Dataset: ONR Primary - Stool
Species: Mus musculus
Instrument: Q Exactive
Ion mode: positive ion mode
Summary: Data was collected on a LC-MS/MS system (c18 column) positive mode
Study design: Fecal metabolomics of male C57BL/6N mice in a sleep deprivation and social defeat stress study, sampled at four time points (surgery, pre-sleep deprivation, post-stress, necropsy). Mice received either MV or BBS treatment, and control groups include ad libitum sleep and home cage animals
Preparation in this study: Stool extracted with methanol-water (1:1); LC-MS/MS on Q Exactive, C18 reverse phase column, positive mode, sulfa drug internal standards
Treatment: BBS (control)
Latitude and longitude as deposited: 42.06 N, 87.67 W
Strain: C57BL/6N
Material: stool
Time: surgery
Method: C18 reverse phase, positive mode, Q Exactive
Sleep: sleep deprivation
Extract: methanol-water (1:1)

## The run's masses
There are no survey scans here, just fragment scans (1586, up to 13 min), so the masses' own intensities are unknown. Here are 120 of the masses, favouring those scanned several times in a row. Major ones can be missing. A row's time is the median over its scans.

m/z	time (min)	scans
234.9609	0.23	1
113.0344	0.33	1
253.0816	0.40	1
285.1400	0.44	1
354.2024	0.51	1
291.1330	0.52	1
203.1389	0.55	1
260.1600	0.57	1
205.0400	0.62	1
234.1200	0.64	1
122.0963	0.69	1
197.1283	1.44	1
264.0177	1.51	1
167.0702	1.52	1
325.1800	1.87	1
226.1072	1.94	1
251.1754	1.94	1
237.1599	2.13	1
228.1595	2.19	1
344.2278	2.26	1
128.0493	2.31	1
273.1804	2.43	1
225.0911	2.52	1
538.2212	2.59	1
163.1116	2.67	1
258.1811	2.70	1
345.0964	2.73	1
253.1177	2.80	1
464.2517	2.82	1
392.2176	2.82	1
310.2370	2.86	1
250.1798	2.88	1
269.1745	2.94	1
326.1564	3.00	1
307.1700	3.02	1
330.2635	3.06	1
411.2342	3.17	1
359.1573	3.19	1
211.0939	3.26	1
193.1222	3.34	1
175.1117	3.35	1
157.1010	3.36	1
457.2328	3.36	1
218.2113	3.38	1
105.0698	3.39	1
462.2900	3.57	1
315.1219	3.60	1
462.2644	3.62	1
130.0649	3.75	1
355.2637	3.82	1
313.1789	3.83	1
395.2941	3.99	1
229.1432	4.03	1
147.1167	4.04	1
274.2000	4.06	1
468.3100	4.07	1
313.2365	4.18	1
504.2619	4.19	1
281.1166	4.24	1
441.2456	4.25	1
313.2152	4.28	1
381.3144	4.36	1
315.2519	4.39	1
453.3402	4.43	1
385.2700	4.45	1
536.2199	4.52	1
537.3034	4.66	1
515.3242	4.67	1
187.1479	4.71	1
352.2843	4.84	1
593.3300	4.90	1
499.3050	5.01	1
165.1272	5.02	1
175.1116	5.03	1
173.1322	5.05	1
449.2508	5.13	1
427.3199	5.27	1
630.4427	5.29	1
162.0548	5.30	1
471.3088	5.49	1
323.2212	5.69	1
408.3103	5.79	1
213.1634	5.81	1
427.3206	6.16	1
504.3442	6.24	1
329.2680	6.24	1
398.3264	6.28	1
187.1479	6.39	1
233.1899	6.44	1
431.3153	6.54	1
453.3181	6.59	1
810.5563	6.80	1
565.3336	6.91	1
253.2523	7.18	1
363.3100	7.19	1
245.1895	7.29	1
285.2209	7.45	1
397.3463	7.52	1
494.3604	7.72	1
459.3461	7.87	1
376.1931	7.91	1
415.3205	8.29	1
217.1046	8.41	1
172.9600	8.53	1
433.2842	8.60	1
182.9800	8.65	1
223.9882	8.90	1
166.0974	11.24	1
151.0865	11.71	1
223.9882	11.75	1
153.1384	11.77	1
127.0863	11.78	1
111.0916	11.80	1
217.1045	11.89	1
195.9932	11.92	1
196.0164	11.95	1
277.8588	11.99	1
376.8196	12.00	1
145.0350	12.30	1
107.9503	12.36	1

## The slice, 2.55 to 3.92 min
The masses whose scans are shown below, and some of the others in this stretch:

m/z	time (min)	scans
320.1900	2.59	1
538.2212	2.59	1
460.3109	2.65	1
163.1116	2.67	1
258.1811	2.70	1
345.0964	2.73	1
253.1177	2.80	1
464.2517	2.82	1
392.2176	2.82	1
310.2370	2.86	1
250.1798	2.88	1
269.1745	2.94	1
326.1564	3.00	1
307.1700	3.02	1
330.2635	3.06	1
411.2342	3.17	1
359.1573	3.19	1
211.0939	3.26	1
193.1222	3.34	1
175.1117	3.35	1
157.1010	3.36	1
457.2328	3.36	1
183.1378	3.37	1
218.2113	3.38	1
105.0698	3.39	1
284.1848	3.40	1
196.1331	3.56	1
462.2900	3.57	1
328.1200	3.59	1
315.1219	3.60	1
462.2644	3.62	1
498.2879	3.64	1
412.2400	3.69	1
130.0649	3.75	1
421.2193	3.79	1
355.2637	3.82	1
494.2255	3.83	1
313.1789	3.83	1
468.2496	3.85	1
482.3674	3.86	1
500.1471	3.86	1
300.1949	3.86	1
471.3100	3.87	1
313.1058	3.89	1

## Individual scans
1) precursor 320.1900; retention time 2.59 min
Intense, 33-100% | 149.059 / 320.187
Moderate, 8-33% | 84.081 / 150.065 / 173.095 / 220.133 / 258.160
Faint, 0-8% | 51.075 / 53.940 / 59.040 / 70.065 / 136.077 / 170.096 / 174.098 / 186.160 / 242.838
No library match. Formula: undetermined. Small ions: 84.081 C5H10N+, 70.065 C4H8N+. Commonly read as 84.081 (lysine or pipecolate immonium), though other structures fit.

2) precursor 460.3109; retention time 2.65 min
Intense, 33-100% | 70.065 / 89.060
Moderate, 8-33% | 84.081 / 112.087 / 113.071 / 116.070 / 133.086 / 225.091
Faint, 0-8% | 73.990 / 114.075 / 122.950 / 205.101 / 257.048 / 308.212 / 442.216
Ion formula probably C20H46NO10+. This scan alone may not settle the call.
Annotated peaks:
m/z 89.060 C4H9O2+
m/z 133.086 C6H13O3+
m/z 205.101 C16H13+

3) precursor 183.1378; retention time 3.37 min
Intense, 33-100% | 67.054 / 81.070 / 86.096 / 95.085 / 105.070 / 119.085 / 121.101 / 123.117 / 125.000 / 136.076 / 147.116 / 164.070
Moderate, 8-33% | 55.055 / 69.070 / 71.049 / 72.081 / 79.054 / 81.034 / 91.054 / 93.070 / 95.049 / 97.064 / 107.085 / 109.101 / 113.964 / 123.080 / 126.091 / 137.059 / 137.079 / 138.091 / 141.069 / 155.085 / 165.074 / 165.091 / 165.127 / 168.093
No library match. Formula: undetermined. Mass differences fit H2O to 165.127, 2 H2O to 147.116, C2H4O2 to 123.117. Small ions: 165.127 C11H17O+, 138.091 C8H12NO+, 126.091 C7H12NO+, 123.117 C9H15+, 123.080 C8H11O+, 121.101 C9H13+, 109.101 C8H13+, 107.085 C8H11+, 97.064 C6H9O+, 95.085 C7H11+, 95.049 C6H7O+, 93.070 C7H9+, 81.070 C6H9+, 81.034 C5H5O+, 79.054 C6H7+, 71.049 C4H7O+, 69.070 C5H9+, 67.054 C5H7+, 55.055 C4H7+.

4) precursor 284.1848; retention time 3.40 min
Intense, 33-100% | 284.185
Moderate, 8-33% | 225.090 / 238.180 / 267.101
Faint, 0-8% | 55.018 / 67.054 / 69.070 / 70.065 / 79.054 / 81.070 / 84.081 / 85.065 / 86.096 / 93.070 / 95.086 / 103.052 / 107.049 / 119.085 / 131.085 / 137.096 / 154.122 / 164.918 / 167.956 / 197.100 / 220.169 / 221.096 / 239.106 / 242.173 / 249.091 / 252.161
Ion formula probably C15H26NO4+.
Annotated peaks:
m/z 55.018 C3H3O+
m/z 67.054 C5H7+
m/z 69.070 C5H9+
m/z 70.065 C4H8N+
m/z 79.054 C6H7+
m/z 81.070 C6H9+
m/z 84.081 C5H10N+
m/z 85.065 C5H9O+
m/z 86.096 C5H12N+
m/z 93.070 C7H9+
m/z 95.086 C7H11+
m/z 107.049 C7H7O+
m/z 119.085 C9H11+
m/z 131.085 C10H11+
m/z 137.096 C9H13O+
m/z 154.122 C9H16NO+
m/z 220.169 C14H22NO+ (loss of CH2O2 + H2O)
m/z 238.180 C14H24NO2+ (loss of CH2O2)
m/z 284.185 C15H26NO4+ precursor

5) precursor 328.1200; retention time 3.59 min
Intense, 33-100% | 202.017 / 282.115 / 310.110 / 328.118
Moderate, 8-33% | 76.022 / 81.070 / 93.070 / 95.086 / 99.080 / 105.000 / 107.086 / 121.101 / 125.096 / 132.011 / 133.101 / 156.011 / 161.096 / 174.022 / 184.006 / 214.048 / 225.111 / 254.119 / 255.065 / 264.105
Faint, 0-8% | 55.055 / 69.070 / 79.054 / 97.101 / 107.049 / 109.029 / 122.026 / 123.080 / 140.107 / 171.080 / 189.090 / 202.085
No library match. Candidate ion formulas, none certain: C15H22NO5S+, score 0.76. Top candidate: [M+H]+ of C15H21NO5S. Assuming C15H22NO5S+: assigned ions: 310.110 C15H20NO4S+, 282.115 C14H20NO3S+, 264.105 C14H18NO2S+, 225.111 C12H17O4+, 202.017 C7H8NO4S+, 189.090 C12H13O2+, 184.006 C7H6NO3S+, 174.022 C6H8NO3S+, 171.080 C12H11O+, 161.096 C11H13O+, 156.011 C6H6NO2S+, 140.107 C8H14NO+, 133.101 C10H13+, 132.011 C4H6NO2S+, 125.096 C8H13O+, 123.080 C8H11O+, 122.026 C3H8NO2S+, 121.101 C9H13+, 109.029 C6H5O2+, 107.086 C8H11+, 107.049 C7H7O+, 105.000 C3H5O2S+, 99.080 C6H11O+, 97.101 C7H13+, 95.086 C7H11+, 93.070 C7H9+, 81.070 C6H9+, 79.054 C6H7+, 76.022 C2H6NS+, 69.070 C5H9+, 55.055 C4H7+. Mass differences fit H2O to 310.110, CH2O2 to 282.115, CH2O2 + H2O to 264.105.

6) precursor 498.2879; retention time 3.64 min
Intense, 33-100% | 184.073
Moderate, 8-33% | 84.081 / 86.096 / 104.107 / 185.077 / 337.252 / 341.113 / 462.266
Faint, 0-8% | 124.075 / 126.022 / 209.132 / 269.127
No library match. Formula: undetermined. Mass differences fit 2 H2O to 462.266. Small ions: 104.107 C5H14NO+, 86.096 C5H12N+, 84.081 C5H10N+. Commonly read as 104.107 (choline), though other structures fit.

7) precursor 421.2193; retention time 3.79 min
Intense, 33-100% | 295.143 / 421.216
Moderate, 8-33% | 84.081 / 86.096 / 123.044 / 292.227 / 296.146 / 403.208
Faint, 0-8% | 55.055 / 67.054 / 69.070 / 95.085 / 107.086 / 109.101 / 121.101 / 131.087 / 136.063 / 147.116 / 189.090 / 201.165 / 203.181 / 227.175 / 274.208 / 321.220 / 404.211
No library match. Formula: undetermined. Small ions: 147.116 C11H15+, 123.044 C7H7O2+, 121.101 C9H13+, 109.101 C8H13+, 107.086 C8H11+, 95.085 C7H11+, 86.096 C5H12N+, 84.081 C5H10N+, 69.070 C5H9+, 67.054 C5H7+, 55.055 C4H7+.

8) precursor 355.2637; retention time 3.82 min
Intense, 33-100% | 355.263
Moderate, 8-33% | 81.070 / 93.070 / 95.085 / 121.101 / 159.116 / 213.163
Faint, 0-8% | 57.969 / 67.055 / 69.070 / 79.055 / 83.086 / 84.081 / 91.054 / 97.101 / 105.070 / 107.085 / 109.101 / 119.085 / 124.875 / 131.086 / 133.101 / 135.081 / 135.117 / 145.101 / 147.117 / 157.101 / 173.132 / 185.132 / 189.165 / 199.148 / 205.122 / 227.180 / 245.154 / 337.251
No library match. Formula: undetermined. Small ions: 173.132 C13H17+, 159.116 C12H15+, 157.101 C12H13+, 147.117 C11H15+, 145.101 C11H13+, 135.117 C10H15+, 135.081 C9H11O+, 133.101 C10H13+, 131.086 C10H11+, 121.101 C9H13+, 119.085 C9H11+, 109.101 C8H13+, 107.085 C8H11+, 105.070 C8H9+, 97.101 C7H13+, 95.085 C7H11+, 93.070 C7H9+, 91.054 C7H7+, 84.081 C5H10N+, 83.086 C6H11+, 81.070 C6H9+, 79.055 C6H7+, 69.070 C5H9+, 67.055 C5H7+. Commonly read as 91.054 (benzyl or tropylium), 84.081 (lysine or pipecolate immonium), though other structures fit.

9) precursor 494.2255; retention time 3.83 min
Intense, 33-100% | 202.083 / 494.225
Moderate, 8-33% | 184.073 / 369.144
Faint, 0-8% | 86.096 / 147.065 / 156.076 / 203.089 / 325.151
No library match. Candidate ion formulas, none certain: C25H33N3NaO6+, score 0.21.

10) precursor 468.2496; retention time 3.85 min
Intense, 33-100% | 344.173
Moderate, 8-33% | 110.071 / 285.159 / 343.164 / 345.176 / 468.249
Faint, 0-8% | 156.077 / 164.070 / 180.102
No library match. Candidate ion formulas, none certain: C26H34N3O5+, score 0.14. Small ions: 156.077 C6H10N3O2+, 110.071 C5H8N3+.

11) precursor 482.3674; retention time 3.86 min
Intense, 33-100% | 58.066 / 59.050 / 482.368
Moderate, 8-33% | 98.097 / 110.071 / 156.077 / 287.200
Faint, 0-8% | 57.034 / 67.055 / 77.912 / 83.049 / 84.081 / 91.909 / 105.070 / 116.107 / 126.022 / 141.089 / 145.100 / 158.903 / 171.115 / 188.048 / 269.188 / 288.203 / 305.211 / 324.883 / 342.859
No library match. Formula: undetermined. Small ions: 156.077 C6H10N3O2+, 116.107 C6H14NO+, 110.071 C5H8N3+, 105.070 C8H9+, 98.097 C6H12N+, 84.081 C5H10N+, 83.049 C5H7O+, 67.055 C5H7+, 59.050 C3H7O+, 58.066 C3H8N+, 57.034 C3H5O+. Commonly read as 110.071 (histidine immonium), though other structures fit.

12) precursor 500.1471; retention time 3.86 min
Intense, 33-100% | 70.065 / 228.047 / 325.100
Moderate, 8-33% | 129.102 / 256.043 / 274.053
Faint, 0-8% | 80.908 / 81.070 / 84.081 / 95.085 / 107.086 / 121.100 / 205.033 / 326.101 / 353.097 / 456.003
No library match. Formula: undetermined. Small ions: 129.102 C6H13N2O+, 95.085 C7H11+, 84.081 C5H10N+, 70.065 C4H8N+. Commonly read as 70.065 (proline immonium), though other structures fit.

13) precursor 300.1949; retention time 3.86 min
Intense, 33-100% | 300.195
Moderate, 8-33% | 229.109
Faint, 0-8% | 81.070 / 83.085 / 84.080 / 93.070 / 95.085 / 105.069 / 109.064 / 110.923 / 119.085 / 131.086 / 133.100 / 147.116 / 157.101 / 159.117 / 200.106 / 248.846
Ion formula probably C19H26NO2+.
Annotated peaks:
m/z 81.070 C6H9+
m/z 83.085 C6H11+
m/z 84.080 C5H10N+
m/z 93.070 C7H9+
m/z 95.085 C7H11+
m/z 105.069 C8H9+
m/z 109.064 C7H9O+
m/z 119.085 C9H11+
m/z 131.086 C10H11+
m/z 133.100 C10H13+
m/z 147.116 C11H15+
m/z 157.101 C12H13+
m/z 159.117 C12H15+
m/z 200.106 C13H14NO+
m/z 229.109 C14H15NO2+•
m/z 300.195 C19H26NO2+ precursor

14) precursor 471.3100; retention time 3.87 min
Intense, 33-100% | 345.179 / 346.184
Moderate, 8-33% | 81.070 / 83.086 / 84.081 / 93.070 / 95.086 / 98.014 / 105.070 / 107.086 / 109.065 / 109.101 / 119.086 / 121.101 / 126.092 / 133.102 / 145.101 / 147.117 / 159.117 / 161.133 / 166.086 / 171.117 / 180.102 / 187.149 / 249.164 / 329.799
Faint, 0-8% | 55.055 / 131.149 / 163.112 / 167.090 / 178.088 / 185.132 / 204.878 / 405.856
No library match. Formula: undetermined. Small ions: 171.117 C13H15+, 166.086 C9H12NO2+, 163.112 C11H15O+, 161.133 C12H17+, 159.117 C12H15+, 147.117 C11H15+, 145.101 C11H13+, 126.092 C7H12NO+, 121.101 C9H13+, 119.086 C9H11+, 109.101 C8H13+, 109.065 C7H9O+, 107.086 C8H11+, 105.070 C8H9+, 95.086 C7H11+, 93.070 C7H9+, 84.081 C5H10N+, 83.086 C6H11+, 81.070 C6H9+, 55.055 C4H7+.

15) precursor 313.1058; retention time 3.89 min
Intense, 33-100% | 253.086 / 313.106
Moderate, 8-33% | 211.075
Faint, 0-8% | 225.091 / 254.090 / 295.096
Ion formula probably C18H17O5+.
Chance of each structure for C18H16O5 [M+H]+:
Combretastatin D-1, O=C1CCc2ccc(O)c(c2)Oc2ccc(cc2)C2OC2CO1, p=26%
O=C1CCc2ccc(O)c(c2)Oc2cccc(c2)C2OC2CO1, p=4%
other, p=70%
Annotated peaks:
m/z 211.075 C14H11O2+
m/z 253.086 C16H13O3+ (loss of C2H4O2)
m/z 313.106 C18H17O5+ precursor

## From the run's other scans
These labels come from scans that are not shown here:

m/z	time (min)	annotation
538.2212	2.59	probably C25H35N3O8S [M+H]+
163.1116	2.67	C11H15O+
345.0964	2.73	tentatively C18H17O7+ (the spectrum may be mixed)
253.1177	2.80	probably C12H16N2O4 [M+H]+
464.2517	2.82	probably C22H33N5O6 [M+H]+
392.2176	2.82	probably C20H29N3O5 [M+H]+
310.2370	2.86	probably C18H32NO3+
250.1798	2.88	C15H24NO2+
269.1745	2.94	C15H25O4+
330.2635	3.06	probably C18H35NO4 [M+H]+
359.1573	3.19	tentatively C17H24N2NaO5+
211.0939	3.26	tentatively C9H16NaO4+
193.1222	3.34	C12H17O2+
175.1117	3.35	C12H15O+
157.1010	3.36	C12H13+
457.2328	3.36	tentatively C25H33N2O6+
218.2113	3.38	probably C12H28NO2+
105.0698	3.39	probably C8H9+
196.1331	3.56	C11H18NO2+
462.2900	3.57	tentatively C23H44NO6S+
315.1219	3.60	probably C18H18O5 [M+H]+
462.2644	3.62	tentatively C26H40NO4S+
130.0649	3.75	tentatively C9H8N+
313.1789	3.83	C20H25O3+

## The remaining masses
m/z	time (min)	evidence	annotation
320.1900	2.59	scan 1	unknown
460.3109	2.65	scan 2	tentatively C20H46NO10+
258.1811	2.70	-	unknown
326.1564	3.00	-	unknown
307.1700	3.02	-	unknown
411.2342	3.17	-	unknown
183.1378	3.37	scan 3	unknown
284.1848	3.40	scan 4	tentatively C15H26NO4+
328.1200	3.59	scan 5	unknown
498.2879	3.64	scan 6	unknown
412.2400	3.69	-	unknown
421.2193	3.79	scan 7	unknown
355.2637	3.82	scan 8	unknown
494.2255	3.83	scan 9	unknown
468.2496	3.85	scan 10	unknown
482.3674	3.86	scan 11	unknown
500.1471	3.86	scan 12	unknown
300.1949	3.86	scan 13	tentatively C19H26NO2+
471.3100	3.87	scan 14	unknown
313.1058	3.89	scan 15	tentatively C18H17O5+